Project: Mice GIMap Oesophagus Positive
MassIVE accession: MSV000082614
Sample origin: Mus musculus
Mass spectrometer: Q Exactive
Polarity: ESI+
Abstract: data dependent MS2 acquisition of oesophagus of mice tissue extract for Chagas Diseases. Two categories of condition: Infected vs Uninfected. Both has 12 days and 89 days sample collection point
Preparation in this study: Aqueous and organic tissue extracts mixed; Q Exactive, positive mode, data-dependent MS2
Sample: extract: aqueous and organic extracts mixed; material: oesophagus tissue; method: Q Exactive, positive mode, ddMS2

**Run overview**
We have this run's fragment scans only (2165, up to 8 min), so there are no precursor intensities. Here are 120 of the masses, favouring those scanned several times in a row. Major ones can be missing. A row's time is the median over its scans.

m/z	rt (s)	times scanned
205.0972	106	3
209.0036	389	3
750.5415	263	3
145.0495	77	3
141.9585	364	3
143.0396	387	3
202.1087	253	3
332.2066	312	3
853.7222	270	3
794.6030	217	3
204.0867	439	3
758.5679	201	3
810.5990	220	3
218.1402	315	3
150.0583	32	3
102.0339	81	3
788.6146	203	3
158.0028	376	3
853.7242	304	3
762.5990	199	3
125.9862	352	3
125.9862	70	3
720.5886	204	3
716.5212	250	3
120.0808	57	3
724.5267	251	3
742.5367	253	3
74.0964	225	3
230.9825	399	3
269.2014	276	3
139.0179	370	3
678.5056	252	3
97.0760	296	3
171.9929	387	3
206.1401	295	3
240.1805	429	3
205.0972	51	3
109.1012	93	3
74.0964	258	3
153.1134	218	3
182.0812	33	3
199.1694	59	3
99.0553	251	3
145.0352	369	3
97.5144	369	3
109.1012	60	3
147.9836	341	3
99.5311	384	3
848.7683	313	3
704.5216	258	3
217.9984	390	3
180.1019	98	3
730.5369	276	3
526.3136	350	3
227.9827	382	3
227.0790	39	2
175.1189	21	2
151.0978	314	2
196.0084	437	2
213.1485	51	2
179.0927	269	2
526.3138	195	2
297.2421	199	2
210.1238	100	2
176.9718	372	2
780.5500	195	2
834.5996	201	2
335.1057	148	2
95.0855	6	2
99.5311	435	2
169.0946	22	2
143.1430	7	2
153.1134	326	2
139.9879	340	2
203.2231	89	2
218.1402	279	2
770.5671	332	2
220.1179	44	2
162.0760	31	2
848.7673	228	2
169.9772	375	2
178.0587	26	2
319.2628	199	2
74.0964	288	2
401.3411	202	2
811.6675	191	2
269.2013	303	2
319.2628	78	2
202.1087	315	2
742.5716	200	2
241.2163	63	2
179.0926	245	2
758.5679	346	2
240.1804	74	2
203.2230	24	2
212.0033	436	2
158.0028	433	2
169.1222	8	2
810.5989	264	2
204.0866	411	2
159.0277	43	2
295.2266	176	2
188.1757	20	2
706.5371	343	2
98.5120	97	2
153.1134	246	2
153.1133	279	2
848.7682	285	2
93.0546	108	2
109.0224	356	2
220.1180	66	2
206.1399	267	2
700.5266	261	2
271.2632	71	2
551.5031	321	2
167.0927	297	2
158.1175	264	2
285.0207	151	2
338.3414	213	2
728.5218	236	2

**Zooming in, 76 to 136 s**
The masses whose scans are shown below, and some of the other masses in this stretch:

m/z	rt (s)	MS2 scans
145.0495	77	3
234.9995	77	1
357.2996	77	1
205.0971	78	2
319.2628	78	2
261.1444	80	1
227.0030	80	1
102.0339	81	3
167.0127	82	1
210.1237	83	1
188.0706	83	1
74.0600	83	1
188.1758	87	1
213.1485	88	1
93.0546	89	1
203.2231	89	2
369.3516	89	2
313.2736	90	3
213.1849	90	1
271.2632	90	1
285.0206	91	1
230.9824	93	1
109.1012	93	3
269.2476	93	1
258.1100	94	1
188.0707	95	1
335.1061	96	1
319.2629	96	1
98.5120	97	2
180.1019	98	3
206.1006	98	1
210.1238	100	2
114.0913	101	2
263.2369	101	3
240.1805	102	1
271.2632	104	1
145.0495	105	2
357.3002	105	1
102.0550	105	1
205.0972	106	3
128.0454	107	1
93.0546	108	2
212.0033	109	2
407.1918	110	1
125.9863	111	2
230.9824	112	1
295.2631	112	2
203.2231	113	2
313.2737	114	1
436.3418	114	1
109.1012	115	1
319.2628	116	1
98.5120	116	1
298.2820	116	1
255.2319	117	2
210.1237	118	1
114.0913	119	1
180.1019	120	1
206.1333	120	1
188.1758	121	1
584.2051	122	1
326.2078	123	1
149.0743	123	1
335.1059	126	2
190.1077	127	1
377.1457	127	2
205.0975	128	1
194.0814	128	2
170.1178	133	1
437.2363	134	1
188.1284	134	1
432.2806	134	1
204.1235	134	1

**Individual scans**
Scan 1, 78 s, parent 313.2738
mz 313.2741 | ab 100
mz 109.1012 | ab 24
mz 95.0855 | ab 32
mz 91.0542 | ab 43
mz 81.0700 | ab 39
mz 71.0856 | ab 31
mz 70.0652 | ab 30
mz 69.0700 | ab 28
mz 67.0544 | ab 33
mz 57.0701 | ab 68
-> Fragments with one fitting formula: 109.1012 C8H13+, 95.0855 C7H11+, 91.0542 C7H7+, 81.0700 C6H9+, 71.0856 C5H11+, 70.0652 C4H8N+, 69.0700 C5H9+, 67.0544 C5H7+, 57.0701 C4H9+. Possible markers: 91.0542 (benzyl or tropylium), 70.0652 (proline immonium).

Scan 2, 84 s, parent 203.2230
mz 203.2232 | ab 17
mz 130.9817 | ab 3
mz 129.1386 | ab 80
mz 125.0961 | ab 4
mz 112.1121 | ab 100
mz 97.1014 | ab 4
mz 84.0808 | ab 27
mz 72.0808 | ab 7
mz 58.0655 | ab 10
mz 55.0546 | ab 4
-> The ion is C10H27N4+. Likely class: Organonitrogen compounds.
Peaks: 55.0546 C4H7+; 58.0655 C3H8N+ (C7H19N3 lost); 72.0808 C4H10N+ (C6H17N3 lost); 84.0808 C5H10N+; 129.1386 C7H17N2+ (C3H10N2 lost); 203.2232 precursor

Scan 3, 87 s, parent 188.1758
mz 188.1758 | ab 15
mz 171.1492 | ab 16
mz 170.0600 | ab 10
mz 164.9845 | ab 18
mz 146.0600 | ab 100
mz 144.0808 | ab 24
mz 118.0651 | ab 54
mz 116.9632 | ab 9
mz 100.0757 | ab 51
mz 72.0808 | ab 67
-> Tentative composition C9H22N3O+. This ion alone may not settle the call. Some main peaks are unassigned, so the spectrum may be mixed.

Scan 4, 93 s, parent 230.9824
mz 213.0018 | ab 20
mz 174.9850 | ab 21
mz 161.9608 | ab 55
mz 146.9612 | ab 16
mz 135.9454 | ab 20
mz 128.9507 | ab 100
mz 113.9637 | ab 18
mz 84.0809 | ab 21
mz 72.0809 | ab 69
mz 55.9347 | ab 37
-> Reads as inorganic or metal-containing ion.

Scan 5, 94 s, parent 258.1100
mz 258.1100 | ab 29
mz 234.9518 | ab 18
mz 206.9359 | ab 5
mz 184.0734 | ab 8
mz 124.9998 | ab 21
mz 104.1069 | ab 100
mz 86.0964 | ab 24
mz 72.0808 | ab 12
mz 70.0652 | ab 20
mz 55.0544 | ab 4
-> Formula candidates: C8H21NO6P+, score 0.63; C10H21KNO4+, score 0.13. Under C8H21NO6P+: peaks explained: 184.0734 C5H15NO4P+, 124.9998 C2H6O4P+, 104.1069 C5H14NO+, 86.0964 C5H12N+, 72.0808 C4H10N+, 70.0652 C4H8N+. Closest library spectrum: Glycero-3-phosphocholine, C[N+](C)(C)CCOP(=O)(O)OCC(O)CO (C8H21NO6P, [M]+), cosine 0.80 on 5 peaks; too weak to name it.

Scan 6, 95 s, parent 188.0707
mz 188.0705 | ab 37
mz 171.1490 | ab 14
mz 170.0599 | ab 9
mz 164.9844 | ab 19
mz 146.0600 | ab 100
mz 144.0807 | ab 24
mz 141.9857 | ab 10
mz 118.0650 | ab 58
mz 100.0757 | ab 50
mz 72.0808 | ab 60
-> The ion is C11H10NO2+.
Peaks: 118.0650 C8H8N+ (C3H2O2 lost); 144.0807 C10H10N+ (CO2 lost); 146.0600 C9H8NO+ (C2H2O lost); 170.0599 C11H8NO+ (H2O lost); 188.0705 precursor

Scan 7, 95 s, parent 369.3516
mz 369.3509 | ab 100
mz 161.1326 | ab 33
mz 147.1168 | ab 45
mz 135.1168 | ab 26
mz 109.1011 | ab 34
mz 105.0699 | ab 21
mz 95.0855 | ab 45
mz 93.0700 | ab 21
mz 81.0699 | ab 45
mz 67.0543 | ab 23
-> Precursor ion composition C27H45+; no structure assigned.
Peaks: 67.0543 C5H7+; 81.0699 C6H9+; 93.0700 C7H9+; 95.0855 C7H11+; 105.0699 C8H9+; 109.1011 C8H13+; 135.1168 C10H15+; 147.1168 C11H15+; 161.1326 C12H17+; 369.3509 precursor

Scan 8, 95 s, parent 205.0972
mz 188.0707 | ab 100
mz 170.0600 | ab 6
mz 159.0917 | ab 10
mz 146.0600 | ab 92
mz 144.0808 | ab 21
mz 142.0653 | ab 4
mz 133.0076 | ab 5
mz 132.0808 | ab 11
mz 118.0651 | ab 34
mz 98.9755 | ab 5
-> Tryptophan, C11H12N2O2, [M+H]+, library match (level 2). SMILES NC(Cc1c[nH]c2ccccc12)C(=O)O. Class: Organoheterocyclic compounds > Indoles and derivatives.
Peaks: 118.0651 C8H8N+ (*c1c[nH]c2ccccc12); 132.0808 C9H10N+ (*Cc1c[nH]c2ccccc12); 142.0653 C10H8N+ (CH5NO2 lost); 144.0808 C10H10N+ (CH3NO2 lost); 146.0600 C9H8NO+ (C2H5NO lost); 159.0917 C10H11N2+ tryptophan immonium; 170.0600 C11H8NO+ (H2O + NH3 lost); 188.0707 C11H10NO2+ (NH3 lost)

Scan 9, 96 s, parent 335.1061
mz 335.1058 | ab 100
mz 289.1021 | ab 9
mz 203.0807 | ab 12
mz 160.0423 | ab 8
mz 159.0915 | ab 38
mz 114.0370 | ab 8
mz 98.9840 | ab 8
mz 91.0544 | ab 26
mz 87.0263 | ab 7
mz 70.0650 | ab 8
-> Tentatively Penicillin G, CC1(C)SC2C(NC(=O)Cc3ccccc3)C(=O)N2C1C(=O)O or a related isomer (C16H18N2O4S, [M+H]+).
Structure candidates for C16H18N2O4S [M+H]+, most likely first: Penicillin G, CC1(C)SC2C(NC(=O)Cc3ccccc3)C(=O)N2C1C(=O)O (0.40); benzylpenillic acid, CC1(C)SC2C(C(=O)O)N=C(Cc3ccccc3)N2C1C(=O)O (0.34); benzylpenicillenic acid, CC(C)(S)C(NC=C1N=C(Cc2ccccc2)OC1=O)C(=O)O (0.07); CC(C)(S)C1C(=O)OC2C(NC(=O)Cc3ccccc3)C(=O)N21 (0.04); CC1(C)SC(C2N=C(Cc3ccccc3)OC2=O)NC1C(=O)O (0.03); not listed (0.12)
Peaks: 70.0650 C4H8N+; 87.0263 C4H7S+; 91.0544 C7H7+; 114.0370 C5H8NS+; 159.0915 C10H11N2+ (C6H8O4S lost); 160.0423 C6H10NO2S+ (C10H9NO2 lost); 203.0807 C11H11N2O2+ (C5H8O2S lost); 335.1058 precursor

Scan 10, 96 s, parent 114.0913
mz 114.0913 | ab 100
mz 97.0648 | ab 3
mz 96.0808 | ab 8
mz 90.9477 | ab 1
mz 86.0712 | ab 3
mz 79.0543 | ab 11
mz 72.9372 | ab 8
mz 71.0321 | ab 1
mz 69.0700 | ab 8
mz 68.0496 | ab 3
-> C6H12NO+; most likely C6H11NO as [M+H]+. No structure assigned.
Structure candidates, most likely first: Caprolactam, OC1=NCCCCC1 as [M+H]+ (0.36); Aminocaproic acid, NCCCCCC(=O)O as [M+H-H2O]+ (0.04); not listed (0.60)
Peaks: 68.0496 C4H6N+ (C2H6O lost); 69.0700 C5H9+ (CH3NO lost); 79.0543 C6H7+ (H2O + NH3 lost); 96.0808 C6H10N+ (H2O lost); 97.0648 C6H9O+ (NH3 lost); 114.0913 precursor

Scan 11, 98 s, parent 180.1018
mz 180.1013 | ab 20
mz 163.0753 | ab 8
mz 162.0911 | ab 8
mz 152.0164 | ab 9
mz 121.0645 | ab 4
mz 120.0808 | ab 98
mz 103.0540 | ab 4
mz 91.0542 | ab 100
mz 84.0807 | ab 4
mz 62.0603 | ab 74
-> C10H14NO2+; most likely C10H13NO2 as [M+H]+. No structure assigned. Likely class: Benzene and substituted derivatives.
Structure candidates for C10H13NO2 [M+H]+, most likely first: 2-aminoethyl 2-phenylacetate, NCCOC(=O)Cc1ccccc1 (0.43); N-(2-hydroxyethyl)-2-phenylacetamide, O=C(Cc1ccccc1)NCCO (0.05); not listed (0.52)
Peaks: 62.0603 C2H8NO+ (C8H6O lost); 84.0807 C5H10N+ (C5H4O2 lost); 91.0542 C7H7+ (C3H7NO2 lost); 103.0540 C8H7+ (C2H7NO2 lost); 120.0808 C8H10N+ (C2H4O2 lost); 121.0645 C8H9O+ (C2H5NO lost); 162.0911 C10H12NO+ (H2O lost); 163.0753 C10H11O2+ (NH3 lost); 180.1013 precursor

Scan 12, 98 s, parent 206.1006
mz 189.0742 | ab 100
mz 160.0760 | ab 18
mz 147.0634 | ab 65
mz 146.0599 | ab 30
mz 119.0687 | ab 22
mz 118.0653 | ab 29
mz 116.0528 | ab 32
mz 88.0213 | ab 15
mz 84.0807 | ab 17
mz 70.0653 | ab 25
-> The ion is C11H13N2O2+. The selected precursor is its M+1 isotope peak.

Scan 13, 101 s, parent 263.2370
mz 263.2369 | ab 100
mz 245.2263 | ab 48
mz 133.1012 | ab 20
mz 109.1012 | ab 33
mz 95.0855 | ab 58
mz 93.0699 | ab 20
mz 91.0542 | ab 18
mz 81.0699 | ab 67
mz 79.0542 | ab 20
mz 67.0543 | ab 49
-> Precursor ion composition C18H31O+; no structure assigned.
Peaks: 67.0543 C5H7+ (C13H24O lost); 79.0542 C6H7+ (C12H24O lost); 81.0699 C6H9+ (C12H22O lost); 91.0542 C7H7+ (C11H24O lost); 93.0699 C7H9+ (C11H22O lost); 95.0855 C7H11+ (C11H20O lost); 109.1012 C8H13+ (C10H18O lost); 133.1012 C10H13+ (C8H18O lost); 245.2263 C18H29+ (H2O lost); 263.2369 precursor

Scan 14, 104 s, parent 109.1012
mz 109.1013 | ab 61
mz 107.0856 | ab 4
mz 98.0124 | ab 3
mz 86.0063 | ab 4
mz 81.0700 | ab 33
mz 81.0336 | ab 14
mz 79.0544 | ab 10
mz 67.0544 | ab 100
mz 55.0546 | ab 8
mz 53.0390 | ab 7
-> The ion is C8H13+.
Peaks: 53.0390 C4H5+ (C4H8 lost); 55.0546 C4H7+ (C4H6 lost); 67.0544 C5H7+ (C3H6 lost); 79.0544 C6H7+ (C2H6 lost); 81.0700 C6H9+ (C2H4 lost); 109.1013 precursor

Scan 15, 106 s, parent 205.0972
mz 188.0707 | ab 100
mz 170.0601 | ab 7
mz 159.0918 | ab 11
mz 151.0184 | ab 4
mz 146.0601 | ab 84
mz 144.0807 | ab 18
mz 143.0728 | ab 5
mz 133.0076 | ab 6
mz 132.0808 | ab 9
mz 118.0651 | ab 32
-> [M+H]+ of Tryptophan (C11H12N2O2); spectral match. NC(Cc1c[nH]c2ccccc12)C(=O)O Alternative with the same formula: O=C(O)CNCc1c[nH]c2ccccc12. (Indoles and derivatives).
Peaks: 118.0651 C8H8N+ (C3H5NO2 lost); 132.0808 C9H10N+ (C2H3NO2 lost); 144.0807 C10H10N+ (CH3NO2 lost); 146.0601 C9H8NO+ (C2H5NO lost); 159.0918 C10H11N2+ (CH2O2 lost); 170.0601 C11H8NO+ (H2O + NH3 lost); 188.0707 C11H10NO2+ (NH3 lost)

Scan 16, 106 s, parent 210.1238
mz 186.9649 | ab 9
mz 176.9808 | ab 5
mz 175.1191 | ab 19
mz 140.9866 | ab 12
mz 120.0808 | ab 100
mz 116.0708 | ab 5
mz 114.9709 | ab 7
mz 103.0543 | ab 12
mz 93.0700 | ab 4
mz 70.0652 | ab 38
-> Fragments with one fitting formula: 120.0808 C8H10N+, 103.0543 C8H7+, 70.0652 C4H8N+. Possible markers: 120.0808 (phenylalanine immonium), 70.0652 (proline immonium). Formula candidates: C10H16N3O2+, score 0.25.

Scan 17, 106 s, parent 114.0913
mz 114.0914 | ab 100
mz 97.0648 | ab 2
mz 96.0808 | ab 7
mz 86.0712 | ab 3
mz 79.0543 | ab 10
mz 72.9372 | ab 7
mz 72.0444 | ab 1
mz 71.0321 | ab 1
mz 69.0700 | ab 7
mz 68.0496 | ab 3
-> C6H12NO+; most likely C6H11NO as [M+H]+. No structure assigned.
Structure candidates, most likely first: Caprolactam, OC1=NCCCCC1 as [M+H]+ (0.36); Aminocaproic acid, NCCCCCC(=O)O as [M+H-H2O]+ (0.04); not listed (0.60)
Peaks: 68.0496 C4H6N+ (C2H6O lost); 69.0700 C5H9+ (CH3NO lost); 72.0444 C3H6NO+ (C3H6 lost); 79.0543 C6H7+ (H2O + NH3 lost); 96.0808 C6H10N+ (H2O lost); 97.0648 C6H9O+ (NH3 lost); 114.0914 precursor

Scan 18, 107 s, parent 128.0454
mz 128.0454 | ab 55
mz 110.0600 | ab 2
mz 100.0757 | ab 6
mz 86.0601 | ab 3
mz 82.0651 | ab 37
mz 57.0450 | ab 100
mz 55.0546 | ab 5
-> C4H6N3O2+; most likely C4H5N3O2 as [M+H]+. No structure assigned.
Structure candidates for C4H5N3O2 [M+H]+, most likely first: 5-Aminouracil, Nc1c[nH]c(=O)[nH]c1=O (0.09); 5-imino-1-methylimidazolidine-2,4-dione, CN1C(=N)C(=O)NC1=O (0.09); 6-Azathymine, Cc1n[nH]c(=O)[nH]c1=O (0.05); 2-methyliminoimidazolidine-4,5-dione, CN=C1NC(=O)C(=O)N1 (0.04); not listed (0.73)
Peaks: 57.0450 C2H5N2+ (C2HNO2 lost); 128.0454 precursor

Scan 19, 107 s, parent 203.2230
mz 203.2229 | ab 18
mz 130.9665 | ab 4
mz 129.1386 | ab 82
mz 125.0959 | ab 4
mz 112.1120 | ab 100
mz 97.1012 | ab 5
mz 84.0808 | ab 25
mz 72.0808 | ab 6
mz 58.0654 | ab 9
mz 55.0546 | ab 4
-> The ion is C10H27N4+. Likely class: Organonitrogen compounds.
Peaks: 55.0546 C4H7+; 58.0654 C3H8N+ (C7H19N3 lost); 72.0808 C4H10N+ (C6H17N3 lost); 84.0808 C5H10N+; 97.1012 C7H13+; 129.1386 C7H17N2+ (C3H10N2 lost); 203.2229 precursor

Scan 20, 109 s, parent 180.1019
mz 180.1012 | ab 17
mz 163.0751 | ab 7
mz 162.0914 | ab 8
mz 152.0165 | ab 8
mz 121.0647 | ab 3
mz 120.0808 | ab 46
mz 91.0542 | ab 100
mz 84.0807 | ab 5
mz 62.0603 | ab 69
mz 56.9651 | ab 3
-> C10H14NO2+; most likely C10H13NO2 as [M+H]+. No structure assigned. Likely class: Benzene and substituted derivatives.
Structure candidates for C10H13NO2 [M+H]+, most likely first: 2-aminoethyl 2-phenylacetate, NCCOC(=O)Cc1ccccc1 (0.43); N-(2-hydroxyethyl)-2-phenylacetamide, O=C(Cc1ccccc1)NCCO (0.05); not listed (0.52)
Peaks: 62.0603 C2H8NO+ (C8H6O lost); 84.0807 C5H10N+ (C5H4O2 lost); 91.0542 C7H7+ (C3H7NO2 lost); 120.0808 C8H10N+ (C2H4O2 lost); 162.0914 C10H12NO+ (H2O lost); 163.0751 C10H11O2+ (NH3 lost); 180.1012 precursor

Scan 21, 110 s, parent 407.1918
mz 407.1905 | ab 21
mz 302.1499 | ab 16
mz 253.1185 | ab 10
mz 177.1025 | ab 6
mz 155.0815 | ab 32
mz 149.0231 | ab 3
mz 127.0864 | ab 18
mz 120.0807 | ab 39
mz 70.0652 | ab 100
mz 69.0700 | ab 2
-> C19H27N4O6+; most likely C19H26N4O6 as [M+H]+. No structure assigned. Likely class: Polypeptides.
Structure candidates for C19H26N4O6 [M+H]+, most likely first: O=C(CNC(=O)C1CCCN1)NC(CO)C(=O)NC(Cc1ccccc1)C(=O)O (in silico) (0.19); not listed (0.81)
Peaks: 70.0652 C4H8N+; 120.0807 C8H10N+; 127.0864 C6H11N2O+; 155.0815 C7H11N2O2+; 177.1025 C10H13N2O+; 253.1185 C12H17N2O4+ (C7H10N2O2 lost); 302.1499 C16H20N3O3+ (C3H7NO3 lost); 407.1905 precursor

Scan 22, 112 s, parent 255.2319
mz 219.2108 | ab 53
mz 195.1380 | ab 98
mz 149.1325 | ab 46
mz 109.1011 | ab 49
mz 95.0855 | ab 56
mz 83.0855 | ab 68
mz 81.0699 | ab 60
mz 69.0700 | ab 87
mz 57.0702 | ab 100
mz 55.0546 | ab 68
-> The ion is C16H31O2+. Likely class: Fatty Acyls.
Peaks: 55.0546 C4H7+; 57.0702 C4H9+ (C12H22O2 lost); 69.0700 C5H9+ (C11H22O2 lost); 81.0699 C6H9+ (C10H22O2 lost); 83.0855 C6H11+ (C10H20O2 lost); 95.0855 C7H11+ (C9H20O2 lost); 109.1011 C8H13+ (C8H18O2 lost); 219.2108 C16H27+ (2 H2O lost)

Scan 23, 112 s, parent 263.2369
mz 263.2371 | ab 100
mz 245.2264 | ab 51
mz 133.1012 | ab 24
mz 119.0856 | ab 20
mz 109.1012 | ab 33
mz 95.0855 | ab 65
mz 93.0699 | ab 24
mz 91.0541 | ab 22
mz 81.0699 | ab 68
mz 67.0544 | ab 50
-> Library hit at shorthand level: FA 18:2 | C18H32O2 | [M+H-H2O]+. Belongs to fatty acid.
Peaks: 67.0544 C5H7+ (C13H24O lost); 81.0699 C6H9+ (C12H22O lost); 91.0541 C7H7+ (C11H24O lost); 93.0699 C7H9+ (C11H22O lost); 95.0855 C7H11+ (C11H20O lost); 109.1012 C8H13+ (C10H18O lost); 119.0856 C9H11+ (C9H20O lost); 133.1012 C10H13+ (C8H18O lost); 263.2371 precursor

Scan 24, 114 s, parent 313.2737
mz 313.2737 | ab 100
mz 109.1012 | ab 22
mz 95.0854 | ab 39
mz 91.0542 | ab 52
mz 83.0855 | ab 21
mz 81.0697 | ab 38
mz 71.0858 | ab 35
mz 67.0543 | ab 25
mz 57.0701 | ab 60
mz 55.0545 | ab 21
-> Formula only (level 4): ion C19H37O3+; adduct uncertain.
Peaks: 55.0545 C4H7+; 57.0701 C4H9+; 67.0543 C5H7+; 71.0858 C5H11+; 81.0697 C6H9+; 83.0855 C6H11+; 91.0542 C7H7+; 95.0854 C7H11+; 109.1012 C8H13+; 313.2737 precursor

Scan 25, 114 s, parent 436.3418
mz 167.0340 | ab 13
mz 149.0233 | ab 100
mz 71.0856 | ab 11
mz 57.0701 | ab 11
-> C26H46NO4+; most likely C26H42O4 as [M+NH4]+. No structure assigned. Likely class: Benzene and substituted derivatives.
Peaks: 57.0701 C4H9+; 71.0856 C5H11+; 149.0233 C8H5O3+; 167.0340 C8H7O4+

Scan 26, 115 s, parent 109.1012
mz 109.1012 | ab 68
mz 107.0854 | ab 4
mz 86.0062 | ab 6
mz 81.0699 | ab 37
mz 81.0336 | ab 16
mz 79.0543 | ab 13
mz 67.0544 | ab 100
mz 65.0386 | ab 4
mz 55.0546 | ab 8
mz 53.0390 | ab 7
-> The ion is C8H13+.
Peaks: 53.0390 C4H5+ (C4H8 lost); 55.0546 C4H7+ (C4H6 lost); 65.0386 C5H5+ (C3H8 lost); 67.0544 C5H7+ (C3H6 lost); 79.0543 C6H7+ (C2H6 lost); 81.0699 C6H9+ (C2H4 lost); 109.1012 precursor

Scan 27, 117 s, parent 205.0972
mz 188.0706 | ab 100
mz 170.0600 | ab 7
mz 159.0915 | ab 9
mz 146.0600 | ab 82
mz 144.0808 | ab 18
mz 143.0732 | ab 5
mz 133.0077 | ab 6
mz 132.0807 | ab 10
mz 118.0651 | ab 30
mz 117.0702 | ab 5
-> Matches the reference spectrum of Tryptophan. Formula C11H12N2O2, ion [M+H]+, structure NC(Cc1c[nH]c2ccccc12)C(=O)O. The spectrum does not separate it from O=C(O)CNCc1c[nH]c2ccccc12. Class: Organoheterocyclic compounds > Indoles and derivatives.
Peaks: 117.0702 C9H9+ (C2H4N2O2 lost); 118.0651 C8H8N+ (C3H5NO2 lost); 132.0807 C9H10N+ (C2H3NO2 lost); 144.0808 C10H10N+ (CH3NO2 lost); 146.0600 C9H8NO+ (C2H5NO lost); 159.0915 C10H11N2+ (CH2O2 lost); 170.0600 C11H8NO+ (H2O + NH3 lost); 188.0706 C11H10NO2+ (NH3 lost)

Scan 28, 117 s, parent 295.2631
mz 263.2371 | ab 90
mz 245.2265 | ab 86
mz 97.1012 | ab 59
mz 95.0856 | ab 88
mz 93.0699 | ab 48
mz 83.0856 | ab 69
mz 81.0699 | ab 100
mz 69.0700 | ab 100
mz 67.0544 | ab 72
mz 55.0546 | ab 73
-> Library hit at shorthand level: FA 18:1;O methyl ester | C19H36O3 | [M+H-H2O]+. (fatty acid ester).
Peaks: 55.0546 C4H7+; 67.0544 C5H7+; 69.0700 C5H9+; 81.0699 C6H9+; 83.0856 C6H11+; 93.0699 C7H9+; 95.0856 C7H11+; 97.1012 C7H13+ (C12H22O2 lost); 245.2265 C18H29+; 263.2371 C18H31O+ (CH4O lost)

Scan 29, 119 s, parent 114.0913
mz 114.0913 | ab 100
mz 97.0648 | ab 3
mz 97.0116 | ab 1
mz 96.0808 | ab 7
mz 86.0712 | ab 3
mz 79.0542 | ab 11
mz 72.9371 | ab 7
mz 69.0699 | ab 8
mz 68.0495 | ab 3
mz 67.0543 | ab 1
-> C6H12NO+; most likely C6H11NO as [M+H]+. No structure assigned.
Structure candidates, most likely first: Caprolactam, OC1=NCCCCC1 as [M+H]+ (0.36); Aminocaproic acid, NCCCCCC(=O)O as [M+H-H2O]+ (0.04); not listed (0.60)
Peaks: 67.0543 C5H7+ (CH5NO lost); 68.0495 C4H6N+ (C2H6O lost); 69.0699 C5H9+ (CH3NO lost); 79.0542 C6H7+ (H2O + NH3 lost); 96.0808 C6H10N+ (H2O lost); 97.0648 C6H9O+ (NH3 lost); 114.0913 precursor

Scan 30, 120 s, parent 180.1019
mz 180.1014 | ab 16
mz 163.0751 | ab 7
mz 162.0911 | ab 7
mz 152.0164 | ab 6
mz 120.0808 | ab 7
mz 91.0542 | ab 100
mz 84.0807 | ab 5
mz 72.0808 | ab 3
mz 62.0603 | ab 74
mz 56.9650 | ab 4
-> C10H14NO2+; most likely C10H13NO2 as [M+H]+. No structure assigned. Likely class: Benzene and substituted derivatives.
Structure candidates for C10H13NO2 [M+H]+, most likely first: 2-aminoethyl 2-phenylacetate, NCCOC(=O)Cc1ccccc1 (0.43); N-(2-hydroxyethyl)-2-phenylacetamide, O=C(Cc1ccccc1)NCCO (0.05); not listed (0.52)
Peaks: 62.0603 C2H8NO+ (C8H6O lost); 84.0807 C5H10N+ (C5H4O2 lost); 91.0542 C7H7+ (C3H7NO2 lost); 120.0808 C8H10N+ (C2H4O2 lost); 162.0911 C10H12NO+ (H2O lost); 163.0751 C10H11O2+ (NH3 lost); 180.1014 precursor

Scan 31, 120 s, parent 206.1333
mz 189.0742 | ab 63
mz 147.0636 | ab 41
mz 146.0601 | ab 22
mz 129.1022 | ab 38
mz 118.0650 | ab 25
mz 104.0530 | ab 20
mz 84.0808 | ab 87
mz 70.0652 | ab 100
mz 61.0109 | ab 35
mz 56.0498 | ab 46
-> Fragments with one fitting formula: 129.1022 C6H13N2O+, 84.0808 C5H10N+, 70.0652 C4H8N+, 56.0498 C3H6N+. Possible markers: 84.0808 (lysine or pipecolate immonium), 70.0652 (proline immonium).

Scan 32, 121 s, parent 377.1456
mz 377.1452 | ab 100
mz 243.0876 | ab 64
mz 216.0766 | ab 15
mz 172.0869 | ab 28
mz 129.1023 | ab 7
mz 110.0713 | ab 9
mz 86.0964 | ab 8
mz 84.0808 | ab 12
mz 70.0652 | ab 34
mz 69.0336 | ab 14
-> Level 3: C17H20N4O6 | [M+H]+ | Riboflavin or isomer | Cc1cc2nc3c(O)nc(=O)nc-3n(CC(O)C(O)C(O)CO)c2cc1C. Compound class: Organoheterocyclic compounds / Pteridines and derivatives.
Peaks: 69.0336 C4H5O+; 172.0869 C10H10N3+; 216.0766 C11H10N3O2+ (C6H11NO4 lost); 243.0876 C12H11N4O2+ (C5H10O4 lost); 377.1452 precursor

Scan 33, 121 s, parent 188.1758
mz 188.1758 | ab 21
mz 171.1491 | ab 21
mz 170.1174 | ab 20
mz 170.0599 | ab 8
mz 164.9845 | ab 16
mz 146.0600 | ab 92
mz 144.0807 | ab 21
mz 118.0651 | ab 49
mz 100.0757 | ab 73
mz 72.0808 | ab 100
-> Likely N1-Acetylspermidine, CC(=O)NCCCNCCCCN or a close isomer (C9H21N3O, [M+H]+).

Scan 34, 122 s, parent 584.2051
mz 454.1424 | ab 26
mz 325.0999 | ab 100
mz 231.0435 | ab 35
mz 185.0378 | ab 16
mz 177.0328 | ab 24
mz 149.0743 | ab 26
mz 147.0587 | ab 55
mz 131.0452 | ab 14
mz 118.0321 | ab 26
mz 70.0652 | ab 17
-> C21H38N5O10S2+; most likely C21H37N5O10S2 as [M+H]+. No structure assigned.
Structure candidates for C21H37N5O10S2 [M+H]+, most likely first: CC(C)(CO)C(O)C(=O)NCCC(=O)NCCSSCC(NC(=O)CCC(N)C(=O)O)C(=O)NCC(=O)O (in silico) (0.23); not listed (0.77)
Peaks: 70.0652 C4H8N+; 118.0321 C4H8NOS+; 131.0452 C4H7N2O3+; 147.0587 C5H11N2OS+; 149.0743 C5H13N2OS+; 454.1424 C15H28N5O7S2+ (C6H10O3 lost)

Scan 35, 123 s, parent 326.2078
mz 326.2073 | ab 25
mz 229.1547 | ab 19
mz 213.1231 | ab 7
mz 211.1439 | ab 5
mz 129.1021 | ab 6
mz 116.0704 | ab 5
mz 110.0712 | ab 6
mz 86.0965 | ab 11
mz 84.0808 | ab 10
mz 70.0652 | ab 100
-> C16H28N3O4+; most likely C16H27N3O4 as [M+H]+. No structure assigned.
Structure candidates for C16H27N3O4 [M+H]+, most likely first: Pro-Ile-Pro, CCC(C)C(NC(=O)C1CCCN1)C(=O)N1CCCC1C(=O)O (0.15); Ile-Pro-Pro, CCC(C)C(N)C(=O)N1CCCC1C(=O)N1CCCC1C(=O)O (0.08); Pro-Leu-Pro, CC(C)CC(NC(=O)C1CCCN1)C(=O)N1CCCC1C(=O)O (0.07); not listed (0.70)
Peaks: 70.0652 C4H8N+; 84.0808 C5H10N+; 86.0965 C5H12N+; 110.0712 C5H8N3+; 116.0704 C5H10NO2+; 129.1021 C6H13N2O+ (C10H15NO3 lost); 211.1439 C11H19N2O2+ (C5H9NO2 lost); 213.1231 C10H17N2O3+ (C6H11NO lost); 229.1547 C11H21N2O3+ (C5H7NO lost); 326.2073 precursor

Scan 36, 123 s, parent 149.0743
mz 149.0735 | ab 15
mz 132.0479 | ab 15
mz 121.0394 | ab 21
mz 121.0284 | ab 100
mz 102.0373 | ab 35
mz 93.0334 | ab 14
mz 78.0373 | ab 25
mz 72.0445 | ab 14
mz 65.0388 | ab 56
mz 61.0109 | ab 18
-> Tentative composition C5H13N2OS+. The call may need more than this one scan.
Structure candidates for C5H12N2OS [M+H]+, most likely first: 3-amino-N-(2-sulfanylethyl)propanamide, NCCC(=O)NCCS (0.49); not listed (0.51)
Peaks: 61.0109 C2H5S+ (C3H8N2O lost); 65.0388 C5H5+; 72.0445 C3H6NO+ (C2H7NS lost); 78.0373 C2H8NS+ (C3H5NO lost); 102.0373 C4H8NS+ (CH5NO lost); 132.0479 C5H10NOS+ (NH3 lost); 149.0735 precursor

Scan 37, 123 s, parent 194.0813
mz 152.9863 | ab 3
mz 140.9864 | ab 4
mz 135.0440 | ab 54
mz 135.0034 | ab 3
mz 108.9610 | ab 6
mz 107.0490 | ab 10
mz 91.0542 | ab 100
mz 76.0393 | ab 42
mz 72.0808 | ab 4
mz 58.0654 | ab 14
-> C10H11NO3, seen as [M+H]+; assigned to Phenylacetylglycine, O=C(O)CNC(=O)Cc1ccccc1. Likely class: Carboxylic acids and derivatives.
Structure candidates for C10H11NO3 [M+H]+, most likely first: Phenylacetylglycine, O=C(O)CNC(=O)Cc1ccccc1 (0.90); not listed (0.10)
Peaks: 58.0654 C3H8N+ (C7H4O3 lost); 76.0393 C2H6NO2+ (C8H6O lost); 91.0542 C7H7+ benzyl/tropylium; 107.0490 C7H7O+ (C3H5NO2 lost); 135.0440 C8H7O2+ (C2H5NO lost)

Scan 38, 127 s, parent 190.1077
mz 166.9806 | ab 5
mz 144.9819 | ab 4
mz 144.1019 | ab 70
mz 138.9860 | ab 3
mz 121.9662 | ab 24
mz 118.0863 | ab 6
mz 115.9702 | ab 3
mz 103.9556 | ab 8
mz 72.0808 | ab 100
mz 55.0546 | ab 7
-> The ion is C8H16NO4+. Likely class: Carboxylic acids and derivatives.
Peaks: 55.0546 C4H7+ (C4H9NO4 lost); 72.0808 C4H10N+ (C4H6O4 lost); 118.0863 C5H12NO2+ (C3H4O2 lost); 144.1019 C7H14NO2+ (CH2O2 lost)

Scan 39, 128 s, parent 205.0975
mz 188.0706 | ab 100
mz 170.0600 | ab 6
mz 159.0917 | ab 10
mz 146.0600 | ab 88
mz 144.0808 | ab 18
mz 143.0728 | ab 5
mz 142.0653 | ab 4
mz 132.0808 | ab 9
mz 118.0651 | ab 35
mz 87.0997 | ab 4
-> [M+H]+ of Tryptophan (C11H12N2O2); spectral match. NC(Cc1c[nH]c2ccccc12)C(=O)O. Class: Organoheterocyclic compounds / Indoles and derivatives.
Peaks: 118.0651 C8H8N+ (*c1c[nH]c2ccccc12); 132.0808 C9H10N+ (*Cc1c[nH]c2ccccc12); 142.0653 C10H8N+ (CH5NO2 lost); 144.0808 C10H10N+ (CH3NO2 lost); 146.0600 C9H8NO+ (C2H5NO lost); 159.0917 C10H11N2+ tryptophan immonium; 170.0600 C11H8NO+ (H2O + NH3 lost); 188.0706 C11H10NO2+ (NH3 lost)

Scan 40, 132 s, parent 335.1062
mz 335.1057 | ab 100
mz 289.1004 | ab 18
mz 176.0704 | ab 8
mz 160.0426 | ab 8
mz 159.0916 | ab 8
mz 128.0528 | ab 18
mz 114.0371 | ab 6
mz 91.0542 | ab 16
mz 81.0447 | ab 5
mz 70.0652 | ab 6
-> Formula C16H18N2O4S, ion [M+H]+. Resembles Penicillin G (CC1(C)SC2C(NC(=O)Cc3ccccc3)C(=O)N2C1C(=O)O) but not peak for peak; possibly an isomer. Class: Carboxylic acids and derivatives.
Peaks: 70.0652 C4H8N+; 81.0447 C4H5N2+; 91.0542 C7H7+; 114.0371 C5H8NS+; 128.0528 C6H10NS+; 159.0916 C10H11N2+ (C6H8O4S lost); 160.0426 C6H10NO2S+ (C10H9NO2 lost); 176.0704 C10H10NO2+ (C6H9NO2S lost); 289.1004 C15H17N2O2S+ (CH2O2 lost); 335.1057 precursor

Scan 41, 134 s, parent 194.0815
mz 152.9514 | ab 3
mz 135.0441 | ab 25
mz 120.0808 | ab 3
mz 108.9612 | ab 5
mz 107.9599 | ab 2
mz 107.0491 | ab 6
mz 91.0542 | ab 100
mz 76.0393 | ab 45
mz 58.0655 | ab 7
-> C10H11NO3, seen as [M+H]+; assigned to Phenylacetylglycine, O=C(O)CNC(=O)Cc1ccccc1. Likely class: Carboxylic acids and derivatives.
Structure candidates for C10H11NO3 [M+H]+, most likely first: Phenylacetylglycine, O=C(O)CNC(=O)Cc1ccccc1 (0.92); not listed (0.08)
Peaks: 58.0655 C3H8N+ (C7H4O3 lost); 76.0393 C2H6NO2+ (C8H6O lost); 91.0542 C7H7+ benzyl/tropylium; 107.0491 C7H7O+ (C3H5NO2 lost); 135.0441 C8H7O2+ (C2H5NO lost)

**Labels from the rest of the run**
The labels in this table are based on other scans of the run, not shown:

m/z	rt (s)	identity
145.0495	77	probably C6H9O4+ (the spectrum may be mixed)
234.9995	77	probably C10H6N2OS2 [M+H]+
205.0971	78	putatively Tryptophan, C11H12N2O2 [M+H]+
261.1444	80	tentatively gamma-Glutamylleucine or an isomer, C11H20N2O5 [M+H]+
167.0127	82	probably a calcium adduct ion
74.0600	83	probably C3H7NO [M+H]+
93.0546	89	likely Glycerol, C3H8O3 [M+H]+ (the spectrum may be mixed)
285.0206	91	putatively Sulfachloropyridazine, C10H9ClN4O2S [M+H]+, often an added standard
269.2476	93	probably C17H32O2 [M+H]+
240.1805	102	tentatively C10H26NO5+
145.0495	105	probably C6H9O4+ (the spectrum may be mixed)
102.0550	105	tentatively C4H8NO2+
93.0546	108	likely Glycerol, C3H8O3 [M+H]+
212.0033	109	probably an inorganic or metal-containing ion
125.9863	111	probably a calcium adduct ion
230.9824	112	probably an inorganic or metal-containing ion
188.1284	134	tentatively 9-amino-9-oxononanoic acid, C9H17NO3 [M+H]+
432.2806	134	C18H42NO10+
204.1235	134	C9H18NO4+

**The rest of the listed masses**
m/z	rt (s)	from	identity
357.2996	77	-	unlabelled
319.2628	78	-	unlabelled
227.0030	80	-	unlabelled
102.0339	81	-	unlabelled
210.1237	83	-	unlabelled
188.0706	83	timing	probably [M+H-NH3]+ of the molecule that gives 205.0971 (putatively Tryptophan)
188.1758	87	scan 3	tentatively C9H22N3O+ (the spectrum may be mixed)
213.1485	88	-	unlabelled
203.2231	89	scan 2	C10H27N4+
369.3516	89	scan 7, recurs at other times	C27H45+ (perhaps background, or a peak's tail)
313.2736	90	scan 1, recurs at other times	unlabelled (perhaps background, or a peak's tail)
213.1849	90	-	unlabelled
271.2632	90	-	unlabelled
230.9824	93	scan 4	probably an inorganic or metal-containing ion
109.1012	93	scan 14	C8H13+
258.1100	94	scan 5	unlabelled
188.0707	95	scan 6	C11H10NO2+
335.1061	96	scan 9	tentatively Penicillin G or an isomer, C16H18N2O4S [M+H]+
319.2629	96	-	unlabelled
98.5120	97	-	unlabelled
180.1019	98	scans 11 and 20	probably C10H13NO2 [M+H]+
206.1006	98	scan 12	perhaps an isotope peak of C11H13N2O2+
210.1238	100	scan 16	unlabelled
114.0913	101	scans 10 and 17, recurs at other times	probably C6H11NO [M+H]+ (perhaps background, or a peak's tail)
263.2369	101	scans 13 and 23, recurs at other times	putatively FA 18:2, C18H32O2 [M+H-H2O]+ (perhaps background, or a peak's tail)
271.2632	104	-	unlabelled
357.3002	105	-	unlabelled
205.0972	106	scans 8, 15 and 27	putatively Tryptophan, C11H12N2O2 [M+H]+
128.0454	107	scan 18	probably C4H5N3O2 [M+H]+
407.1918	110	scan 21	probably C19H26N4O6 [M+H]+
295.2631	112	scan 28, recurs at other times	putatively FA 18:1;O methyl ester, C19H36O3 [M+H-H2O]+ (perhaps background, or a peak's tail)
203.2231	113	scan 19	C10H27N4+
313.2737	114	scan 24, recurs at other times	C19H37O3+ (perhaps background, or a peak's tail)
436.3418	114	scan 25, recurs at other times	probably C26H42O4 [M+NH4]+ (perhaps background, or a peak's tail)
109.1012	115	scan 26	C8H13+
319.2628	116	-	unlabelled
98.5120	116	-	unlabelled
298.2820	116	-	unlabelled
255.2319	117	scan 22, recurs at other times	C16H31O2+ (perhaps background, or a peak's tail)
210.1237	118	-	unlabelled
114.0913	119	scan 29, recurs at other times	probably C6H11NO [M+H]+ (perhaps background, or a peak's tail)
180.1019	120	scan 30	probably C10H13NO2 [M+H]+
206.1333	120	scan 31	unlabelled
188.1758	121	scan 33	likely N1-Acetylspermidine or an isomer, C9H21N3O [M+H]+
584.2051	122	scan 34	probably C21H37N5O10S2 [M+H]+
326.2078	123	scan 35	probably C16H27N3O4 [M+H]+
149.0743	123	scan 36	tentatively C5H13N2OS+
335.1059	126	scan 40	tentatively Penicillin G or an isomer, C16H18N2O4S [M+H]+
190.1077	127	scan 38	C8H16NO4+
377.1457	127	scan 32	tentatively Riboflavin or an isomer, C17H20N4O6 [M+H]+
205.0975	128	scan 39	putatively Tryptophan, C11H12N2O2 [M+H]+
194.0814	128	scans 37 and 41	Phenylacetylglycine, C10H11NO3 [M+H]+
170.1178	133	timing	probably [M+H-H2O]+ of the molecule that gives 188.1284 (tentatively 9-amino-9-oxononanoic acid)
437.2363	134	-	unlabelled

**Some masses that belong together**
- At 78 s, 2 masses probably come from one molecule, putatively Tryptophan (C11H12N2O2): 205.0971 [M+H]+ and 188.0706 [M+H-NH3]+.
- At 134 s, 2 masses probably come from one molecule, tentatively 9-amino-9-oxononanoic acid (C9H17NO3): 188.1284 [M+H]+ and 170.1178 [M+H-H2O]+.